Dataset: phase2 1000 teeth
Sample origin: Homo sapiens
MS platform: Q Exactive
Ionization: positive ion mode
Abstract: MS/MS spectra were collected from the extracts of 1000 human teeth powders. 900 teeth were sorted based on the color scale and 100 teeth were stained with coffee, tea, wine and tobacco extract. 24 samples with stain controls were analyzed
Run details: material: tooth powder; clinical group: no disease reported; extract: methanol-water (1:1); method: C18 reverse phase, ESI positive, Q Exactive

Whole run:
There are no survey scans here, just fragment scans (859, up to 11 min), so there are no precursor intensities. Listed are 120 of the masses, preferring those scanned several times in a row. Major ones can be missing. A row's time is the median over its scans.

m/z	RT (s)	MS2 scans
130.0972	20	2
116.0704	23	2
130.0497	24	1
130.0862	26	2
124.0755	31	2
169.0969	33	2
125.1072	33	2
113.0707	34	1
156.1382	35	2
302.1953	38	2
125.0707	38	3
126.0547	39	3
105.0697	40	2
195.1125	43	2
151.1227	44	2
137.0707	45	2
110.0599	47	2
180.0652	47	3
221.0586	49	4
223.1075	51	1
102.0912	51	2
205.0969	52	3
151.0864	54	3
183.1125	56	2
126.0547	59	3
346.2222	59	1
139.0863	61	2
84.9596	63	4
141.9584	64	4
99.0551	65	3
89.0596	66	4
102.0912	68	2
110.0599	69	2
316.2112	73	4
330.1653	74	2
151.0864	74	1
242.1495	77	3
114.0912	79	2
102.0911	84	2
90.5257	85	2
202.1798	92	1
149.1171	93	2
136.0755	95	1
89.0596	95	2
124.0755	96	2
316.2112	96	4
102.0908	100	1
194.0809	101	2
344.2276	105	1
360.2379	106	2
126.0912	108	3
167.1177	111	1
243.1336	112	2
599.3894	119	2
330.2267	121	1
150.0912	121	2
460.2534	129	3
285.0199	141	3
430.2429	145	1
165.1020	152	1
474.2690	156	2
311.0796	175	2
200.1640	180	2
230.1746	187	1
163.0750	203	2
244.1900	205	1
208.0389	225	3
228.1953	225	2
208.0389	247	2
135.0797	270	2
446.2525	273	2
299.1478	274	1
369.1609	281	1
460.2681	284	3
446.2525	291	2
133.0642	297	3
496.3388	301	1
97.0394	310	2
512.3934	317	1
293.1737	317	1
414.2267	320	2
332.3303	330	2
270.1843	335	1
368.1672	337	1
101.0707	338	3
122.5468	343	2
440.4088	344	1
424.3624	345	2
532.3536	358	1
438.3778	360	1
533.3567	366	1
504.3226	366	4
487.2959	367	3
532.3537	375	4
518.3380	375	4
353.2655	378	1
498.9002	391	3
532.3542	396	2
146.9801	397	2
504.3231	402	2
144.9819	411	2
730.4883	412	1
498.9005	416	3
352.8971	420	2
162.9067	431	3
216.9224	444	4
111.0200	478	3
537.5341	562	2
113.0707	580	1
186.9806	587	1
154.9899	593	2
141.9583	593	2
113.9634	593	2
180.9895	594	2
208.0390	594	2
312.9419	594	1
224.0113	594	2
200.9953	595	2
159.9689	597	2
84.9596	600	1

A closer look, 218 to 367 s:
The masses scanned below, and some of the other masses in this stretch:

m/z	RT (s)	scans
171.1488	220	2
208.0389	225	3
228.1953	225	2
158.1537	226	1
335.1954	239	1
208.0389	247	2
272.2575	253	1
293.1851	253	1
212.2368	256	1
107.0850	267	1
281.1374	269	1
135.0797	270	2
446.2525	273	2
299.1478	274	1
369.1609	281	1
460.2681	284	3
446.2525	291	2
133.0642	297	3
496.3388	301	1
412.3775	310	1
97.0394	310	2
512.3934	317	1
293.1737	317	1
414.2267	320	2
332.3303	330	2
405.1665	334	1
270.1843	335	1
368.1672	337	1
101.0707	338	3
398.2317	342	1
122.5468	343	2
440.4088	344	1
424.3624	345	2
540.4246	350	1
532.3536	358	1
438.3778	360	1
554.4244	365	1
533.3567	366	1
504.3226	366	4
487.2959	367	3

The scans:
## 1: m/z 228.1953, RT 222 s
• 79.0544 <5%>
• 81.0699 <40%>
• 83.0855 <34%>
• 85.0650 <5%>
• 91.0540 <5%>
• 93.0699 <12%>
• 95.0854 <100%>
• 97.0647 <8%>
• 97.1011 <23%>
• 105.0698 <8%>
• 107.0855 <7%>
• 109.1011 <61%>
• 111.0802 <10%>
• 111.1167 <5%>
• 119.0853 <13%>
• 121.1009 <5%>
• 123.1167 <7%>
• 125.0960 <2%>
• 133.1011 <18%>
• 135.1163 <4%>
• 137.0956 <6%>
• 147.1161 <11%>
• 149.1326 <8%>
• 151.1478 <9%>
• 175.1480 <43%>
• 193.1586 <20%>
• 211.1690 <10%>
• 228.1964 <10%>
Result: Ion formula C13H26NO2+; adduct and structure open. Likely class: Fatty Acyls.
Fragment ions: 79.0544 = C6H7+; 81.0699 = C6H9+; 83.0855 = C6H11+; 85.0650 = C5H9O+; 91.0540 = C7H7+; 93.0699 = C7H9+; 95.0854 = C7H11+; 97.0647 = C6H9O+; 97.1011 = C7H13+; 105.0698 = C8H9+; 107.0855 = C8H11+; 109.1011 = C8H13+; 111.0802 = C7H11O+; 111.1167 = C8H15+; 119.0853 = C9H11+; 121.1009 = C9H13+; 123.1167 = C9H15+; 133.1011 = C10H13+; 135.1163 = C10H15+; 147.1161 = C11H15+; 149.1326 = C11H17+; 151.1478 = C11H19+ (loss of C2H7NO2); 175.1480 = C13H19+ (loss of 2 H2O + NH3); 193.1586 = C13H21O+ (loss of H2O + NH3); 211.1690 = C13H23O2+ (loss of NH3); 228.1964 = precursor

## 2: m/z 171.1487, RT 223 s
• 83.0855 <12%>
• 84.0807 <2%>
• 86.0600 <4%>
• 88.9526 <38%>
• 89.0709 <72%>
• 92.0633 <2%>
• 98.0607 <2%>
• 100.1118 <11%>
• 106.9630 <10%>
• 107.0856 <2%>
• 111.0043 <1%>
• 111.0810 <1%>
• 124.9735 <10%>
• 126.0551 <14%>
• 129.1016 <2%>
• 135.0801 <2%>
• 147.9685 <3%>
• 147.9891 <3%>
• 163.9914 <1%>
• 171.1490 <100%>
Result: C9H19N2O+; most likely C9H18N2O as [M+H]+. No structure assigned.
Fragment ions: 83.0855 = C6H11+ (loss of C3H8N2O); 86.0600 = C4H8NO+ (loss of C5H11N); 89.0709 = C3H9N2O+ (loss of C6H10); 100.1118 = C6H14N+ (loss of C3H5NO); 171.1490 = precursor
Possible structures for C9H18N2O [M+H]+ (probability): 2-amino-N-cyclohexylpropanamide, CC(N)C(=O)NC1CCCCC1 (14%); 1-Cyclohexyl-3-ethylurea, CCNC(=O)NC1CCCCC1 (6%); something else (80%)

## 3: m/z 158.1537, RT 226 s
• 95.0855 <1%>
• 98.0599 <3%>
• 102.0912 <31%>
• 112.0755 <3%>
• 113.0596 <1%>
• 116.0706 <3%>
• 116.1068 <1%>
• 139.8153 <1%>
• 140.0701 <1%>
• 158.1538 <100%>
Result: C9H20NO+; most likely C9H19NO as [M+H]+. No structure assigned.
Fragment ions: 95.0855 = C7H11+; 102.0912 = C5H12NO+ (loss of C4H8); 158.1538 = precursor

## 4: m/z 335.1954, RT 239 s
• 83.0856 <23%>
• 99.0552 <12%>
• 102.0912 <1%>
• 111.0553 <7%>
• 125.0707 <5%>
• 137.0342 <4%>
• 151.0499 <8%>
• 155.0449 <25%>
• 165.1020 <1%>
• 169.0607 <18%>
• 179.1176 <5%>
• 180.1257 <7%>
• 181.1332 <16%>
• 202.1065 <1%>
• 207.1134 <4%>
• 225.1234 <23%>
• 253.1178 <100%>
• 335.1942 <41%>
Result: C18H27N2O4+; most likely C18H26N2O4 as [M+H]+. No structure assigned.
Fragment ions: 83.0856 = C6H11+; 99.0552 = C4H7N2O+; 111.0553 = C5H7N2O+; 125.0707 = C6H9N2O+; 137.0342 = C6H5N2O2+; 151.0499 = C7H7N2O2+; 155.0449 = C6H7N2O3+; 169.0607 = C7H9N2O3+; 179.1176 = C10H15N2O+; 181.1332 = C10H17N2O+; 225.1234 = C11H17N2O3+; 253.1178 = C12H17N2O4+ (loss of C6H10); 335.1942 = precursor

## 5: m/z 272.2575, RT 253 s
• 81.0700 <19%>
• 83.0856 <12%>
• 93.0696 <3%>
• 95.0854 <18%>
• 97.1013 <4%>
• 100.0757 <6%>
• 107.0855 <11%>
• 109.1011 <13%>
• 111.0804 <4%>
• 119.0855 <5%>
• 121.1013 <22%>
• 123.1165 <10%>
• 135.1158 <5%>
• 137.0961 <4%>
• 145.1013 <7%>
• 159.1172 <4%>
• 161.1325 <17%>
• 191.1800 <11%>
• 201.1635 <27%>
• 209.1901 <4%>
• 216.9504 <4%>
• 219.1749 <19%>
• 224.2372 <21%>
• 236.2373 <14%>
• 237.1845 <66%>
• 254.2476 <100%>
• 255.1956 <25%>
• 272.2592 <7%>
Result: C16H34NO2+; most likely C16H33NO2 as [M+H]+. No structure assigned.
Fragment ions: 81.0700 = C6H9+; 83.0856 = C6H11+; 95.0854 = C7H11+; 100.0757 = C5H10NO+; 107.0855 = C8H11+; 109.1011 = C8H13+; 119.0855 = C9H11+; 121.1013 = C9H13+; 123.1165 = C9H15+; 135.1158 = C10H15+; 137.0961 = C9H13O+; 191.1800 = C14H23+; 224.2372 = C15H30N+ (loss of CH4O2); 236.2373 = C16H30N+ (loss of 2 H2O); 254.2476 = C16H32NO+ (loss of H2O); 272.2592 = precursor

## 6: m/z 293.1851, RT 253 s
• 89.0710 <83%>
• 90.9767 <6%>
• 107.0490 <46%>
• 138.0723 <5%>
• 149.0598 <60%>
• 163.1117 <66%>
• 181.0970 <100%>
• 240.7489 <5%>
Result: C16H25N2O3+; most likely C16H24N2O3 as [M+H]+. No structure assigned. Likely class: Benzene and substituted derivatives.
Fragment ions: 89.0710 = C3H9N2O+; 107.0490 = C7H7O+; 149.0598 = C9H9O2+; 163.1117 = C11H15O+; 181.0970 = C9H13N2O2+
Possible structures for C16H24N2O3 [M+H]+ (probability): CCC(=O)NNC(=O)CCc1ccc(O)c(C(C)(C)C)c1 (in silico) (19%); something else (81%)

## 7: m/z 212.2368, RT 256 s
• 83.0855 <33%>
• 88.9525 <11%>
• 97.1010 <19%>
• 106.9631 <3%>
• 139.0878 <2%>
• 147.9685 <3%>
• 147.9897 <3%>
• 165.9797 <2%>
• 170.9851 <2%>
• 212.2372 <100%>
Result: Ion formula C14H30N+; adduct and structure open.
Fragment ions: 83.0855 = C6H11+; 97.1010 = C7H13+; 212.2372 = precursor

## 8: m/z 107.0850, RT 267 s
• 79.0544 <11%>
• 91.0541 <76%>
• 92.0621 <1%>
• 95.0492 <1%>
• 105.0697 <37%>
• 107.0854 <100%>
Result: Ion formula C8H11+; adduct and structure open.
Fragment ions: 79.0544 = C6H7+ (loss of C2H4); 91.0541 = C7H7+ (loss of CH4); 107.0854 = precursor
Possible structures for C8H12O [M+H-H2O]+ (probability): 2,5-dimethylcyclohexa-2,4-dien-1-ol, CC1=CC=C(C)C(O)C1 (7%); 1,5-dimethylcyclohexa-2,4-dien-1-ol, CC1=CC=CC(C)(O)C1 (6%); 1,4-dimethylcyclohexa-2,4-dien-1-ol, CC1=CCC(C)(O)C=C1 (5%); something else (82%)

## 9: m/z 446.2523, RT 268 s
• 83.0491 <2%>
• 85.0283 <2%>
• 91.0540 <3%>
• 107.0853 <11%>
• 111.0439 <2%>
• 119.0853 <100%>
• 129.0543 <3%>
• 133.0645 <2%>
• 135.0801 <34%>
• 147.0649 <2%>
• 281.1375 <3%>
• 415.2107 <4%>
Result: C25H36NO6+; most likely C25H32O6 as [M+NH4]+. No structure assigned.
Fragment ions: 107.0853 = C8H11+; 119.0853 = C9H11+; 135.0801 = C9H11O+; 415.2107 = C24H31O6+ (loss of CH5N)
Possible structures for C25H32O6 [M+NH4]+ (probability): Cc1ccc(C2OC(C(O)CO)C3OC(c4ccc(C)c(C)c4)OC(C)C3O2)cc1C (13%); Cc1ccc(C2OC3COC(c4ccc(C(C)C)cc4)OC3C(C(O)CO)O2)cc1C (9%); Cc1ccc(C2OCC3OC(c4ccc(C(C)C)cc4)OC(C(O)CO)C3O2)cc1C (5%); something else (73%)

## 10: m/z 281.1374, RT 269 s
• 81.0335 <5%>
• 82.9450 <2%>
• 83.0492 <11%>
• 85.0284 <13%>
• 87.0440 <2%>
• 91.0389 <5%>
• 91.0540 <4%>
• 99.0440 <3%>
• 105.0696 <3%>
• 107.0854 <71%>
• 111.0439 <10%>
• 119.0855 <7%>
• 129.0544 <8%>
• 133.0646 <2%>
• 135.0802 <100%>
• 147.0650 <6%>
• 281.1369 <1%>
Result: Ion formula C15H21O5+; adduct and structure open.
Fragment ions: 81.0335 = C5H5O+; 83.0492 = C5H7O+; 85.0284 = C4H5O2+; 91.0389 = C3H7O3+; 107.0854 = C8H11+; 111.0439 = C6H7O2+; 119.0855 = C9H11+; 129.0544 = C6H9O3+; 135.0802 = C9H11O+; 147.0650 = C6H11O4+; 281.1369 = precursor
Possible structures for C15H22O6 [M+H-H2O]+ (probability): Cc1ccc(C2OC(CO)C(O)C(C(O)CO)O2)cc1C (9%); Cc1ccc(C2OCC(O)C(C(O)C(O)CO)O2)c(C)c1 (5%); something else (86%)

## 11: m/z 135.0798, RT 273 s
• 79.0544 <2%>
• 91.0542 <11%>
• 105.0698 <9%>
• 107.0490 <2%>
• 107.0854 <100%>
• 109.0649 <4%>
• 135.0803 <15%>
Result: Ion formula C9H11O+; adduct and structure open. Likely class: Benzene and substituted derivatives.
Fragment ions: 91.0542 = C7H7+ (loss of C2H4O); 105.0698 = C8H9+ (loss of CH2O); 107.0854 = C8H11+ (loss of CO); 109.0649 = C7H9O+ (loss of C2H2); 135.0803 = precursor

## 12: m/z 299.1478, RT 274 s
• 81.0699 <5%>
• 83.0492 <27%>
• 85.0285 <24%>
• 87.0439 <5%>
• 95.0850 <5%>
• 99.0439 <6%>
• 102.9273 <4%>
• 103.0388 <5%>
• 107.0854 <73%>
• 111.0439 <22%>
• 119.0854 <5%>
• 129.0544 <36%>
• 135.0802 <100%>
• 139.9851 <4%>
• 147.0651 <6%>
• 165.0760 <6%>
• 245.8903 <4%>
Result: C15H23O6+; most likely C15H22O6 as [M+H]+. No structure assigned.
Fragment ions: 81.0699 = C6H9+; 83.0492 = C5H7O+; 85.0285 = C4H5O2+; 87.0439 = C4H7O2+; 95.0850 = C7H11+; 99.0439 = C5H7O2+; 103.0388 = C4H7O3+; 107.0854 = C8H11+; 111.0439 = C6H7O2+; 119.0854 = C9H11+; 129.0544 = C6H9O3+; 135.0802 = C9H11O+; 147.0651 = C6H11O4+; 165.0760 = C6H13O5+
Possible structures for C15H22O6 [M+H]+ (probability): Cc1ccc(C2OCC(O)C(C(O)C(O)CO)O2)cc1C (11%); Cc1ccc(C2OC(CO)C(O)C(C(O)CO)O2)cc1C (8%); Cc1ccc(C2OCC(O)C(C(O)C(O)CO)O2)c(C)c1 (6%); something else (75%)

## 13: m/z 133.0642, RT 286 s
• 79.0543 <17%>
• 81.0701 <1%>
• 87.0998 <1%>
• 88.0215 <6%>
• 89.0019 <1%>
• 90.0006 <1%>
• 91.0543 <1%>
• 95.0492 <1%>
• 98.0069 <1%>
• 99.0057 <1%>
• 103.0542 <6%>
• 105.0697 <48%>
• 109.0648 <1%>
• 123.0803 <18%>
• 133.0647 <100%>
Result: Ion formula C9H9O+; adduct and structure open.
Fragment ions: 79.0543 = C6H7+ (loss of C3H2O); 103.0542 = C8H7+ (loss of CH2O); 105.0697 = C8H9+ (loss of CO); 133.0647 = precursor

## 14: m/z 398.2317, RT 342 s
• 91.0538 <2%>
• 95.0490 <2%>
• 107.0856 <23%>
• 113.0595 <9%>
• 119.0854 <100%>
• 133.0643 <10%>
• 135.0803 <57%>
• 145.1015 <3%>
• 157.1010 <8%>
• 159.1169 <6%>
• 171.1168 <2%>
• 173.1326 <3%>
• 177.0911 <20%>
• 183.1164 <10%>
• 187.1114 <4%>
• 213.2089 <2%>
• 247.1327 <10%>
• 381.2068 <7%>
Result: Ion formula C24H32NO4+; adduct and structure open.
Fragment ions: 107.0856 = C8H11+; 113.0595 = C6H9O2+; 119.0854 = C9H11+; 133.0643 = C9H9O+; 135.0803 = C9H11O+; 157.1010 = C12H13+; 159.1169 = C12H15+; 177.0911 = C11H13O2+; 183.1164 = C14H15+; 247.1327 = C15H19O3+; 381.2068 = C24H29O4+ (loss of NH3)

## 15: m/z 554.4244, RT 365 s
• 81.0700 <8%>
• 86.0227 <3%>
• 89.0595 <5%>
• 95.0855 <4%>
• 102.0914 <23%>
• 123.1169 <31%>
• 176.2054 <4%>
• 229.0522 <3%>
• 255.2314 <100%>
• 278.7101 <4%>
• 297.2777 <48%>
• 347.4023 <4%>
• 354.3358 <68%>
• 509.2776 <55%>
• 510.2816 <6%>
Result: Ion formula C28H60NO9+; adduct and structure open.
Fragment ions: 81.0700 = C6H9+; 89.0595 = C4H9O2+; 123.1169 = C9H15+; 255.2314 = C16H31O2+; 297.2777 = C19H37O2+

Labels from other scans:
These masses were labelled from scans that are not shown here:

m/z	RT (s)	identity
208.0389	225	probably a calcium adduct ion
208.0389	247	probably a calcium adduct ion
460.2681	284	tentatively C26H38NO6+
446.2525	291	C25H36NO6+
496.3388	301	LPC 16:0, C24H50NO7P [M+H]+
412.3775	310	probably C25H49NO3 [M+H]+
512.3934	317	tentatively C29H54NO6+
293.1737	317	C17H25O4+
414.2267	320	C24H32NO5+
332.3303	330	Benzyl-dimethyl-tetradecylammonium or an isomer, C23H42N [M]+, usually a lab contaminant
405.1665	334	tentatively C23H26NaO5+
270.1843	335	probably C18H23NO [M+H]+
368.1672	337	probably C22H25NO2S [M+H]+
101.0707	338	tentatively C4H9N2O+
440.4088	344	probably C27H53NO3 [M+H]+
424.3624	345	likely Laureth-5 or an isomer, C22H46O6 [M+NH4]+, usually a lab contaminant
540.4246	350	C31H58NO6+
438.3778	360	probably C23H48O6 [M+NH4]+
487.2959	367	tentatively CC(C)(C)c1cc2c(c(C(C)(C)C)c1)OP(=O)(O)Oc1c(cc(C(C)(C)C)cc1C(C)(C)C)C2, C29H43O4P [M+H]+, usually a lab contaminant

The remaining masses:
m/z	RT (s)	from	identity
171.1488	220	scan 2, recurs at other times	probably C9H18N2O [M+H]+ (perhaps background, or a peak's tail)
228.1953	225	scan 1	C13H26NO2+
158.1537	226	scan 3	probably C9H19NO [M+H]+
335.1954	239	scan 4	probably C18H26N2O4 [M+H]+
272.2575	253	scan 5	probably C16H33NO2 [M+H]+
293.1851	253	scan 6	probably C16H24N2O3 [M+H]+
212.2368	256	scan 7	C14H30N+
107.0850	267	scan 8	C8H11+
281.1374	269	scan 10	C15H21O5+
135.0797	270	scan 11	C9H11O+
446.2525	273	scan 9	probably C25H32O6 [M+NH4]+
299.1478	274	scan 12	probably C15H22O6 [M+H]+
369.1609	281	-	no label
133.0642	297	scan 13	C9H9O+
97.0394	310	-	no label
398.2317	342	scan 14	C24H32NO4+
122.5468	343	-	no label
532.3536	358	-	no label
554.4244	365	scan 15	C28H60NO9+
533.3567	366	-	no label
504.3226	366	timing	probably [M+NH4]+ of the molecule that gives 487.2959 (C29H43O4P), usually a lab contaminant

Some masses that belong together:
- At 367 s, 2 masses probably come from one molecule, tentatively CC(C)(C)c1cc2c(c(C(C)(C)C)c1)OP(=O)(O)Oc1c(cc(C(C)(C)C)cc1C(C)(C)C)C2 (C29H43O4P), usually a lab contaminant: 487.2959 [M+H]+ and 504.3226 [M+NH4]+.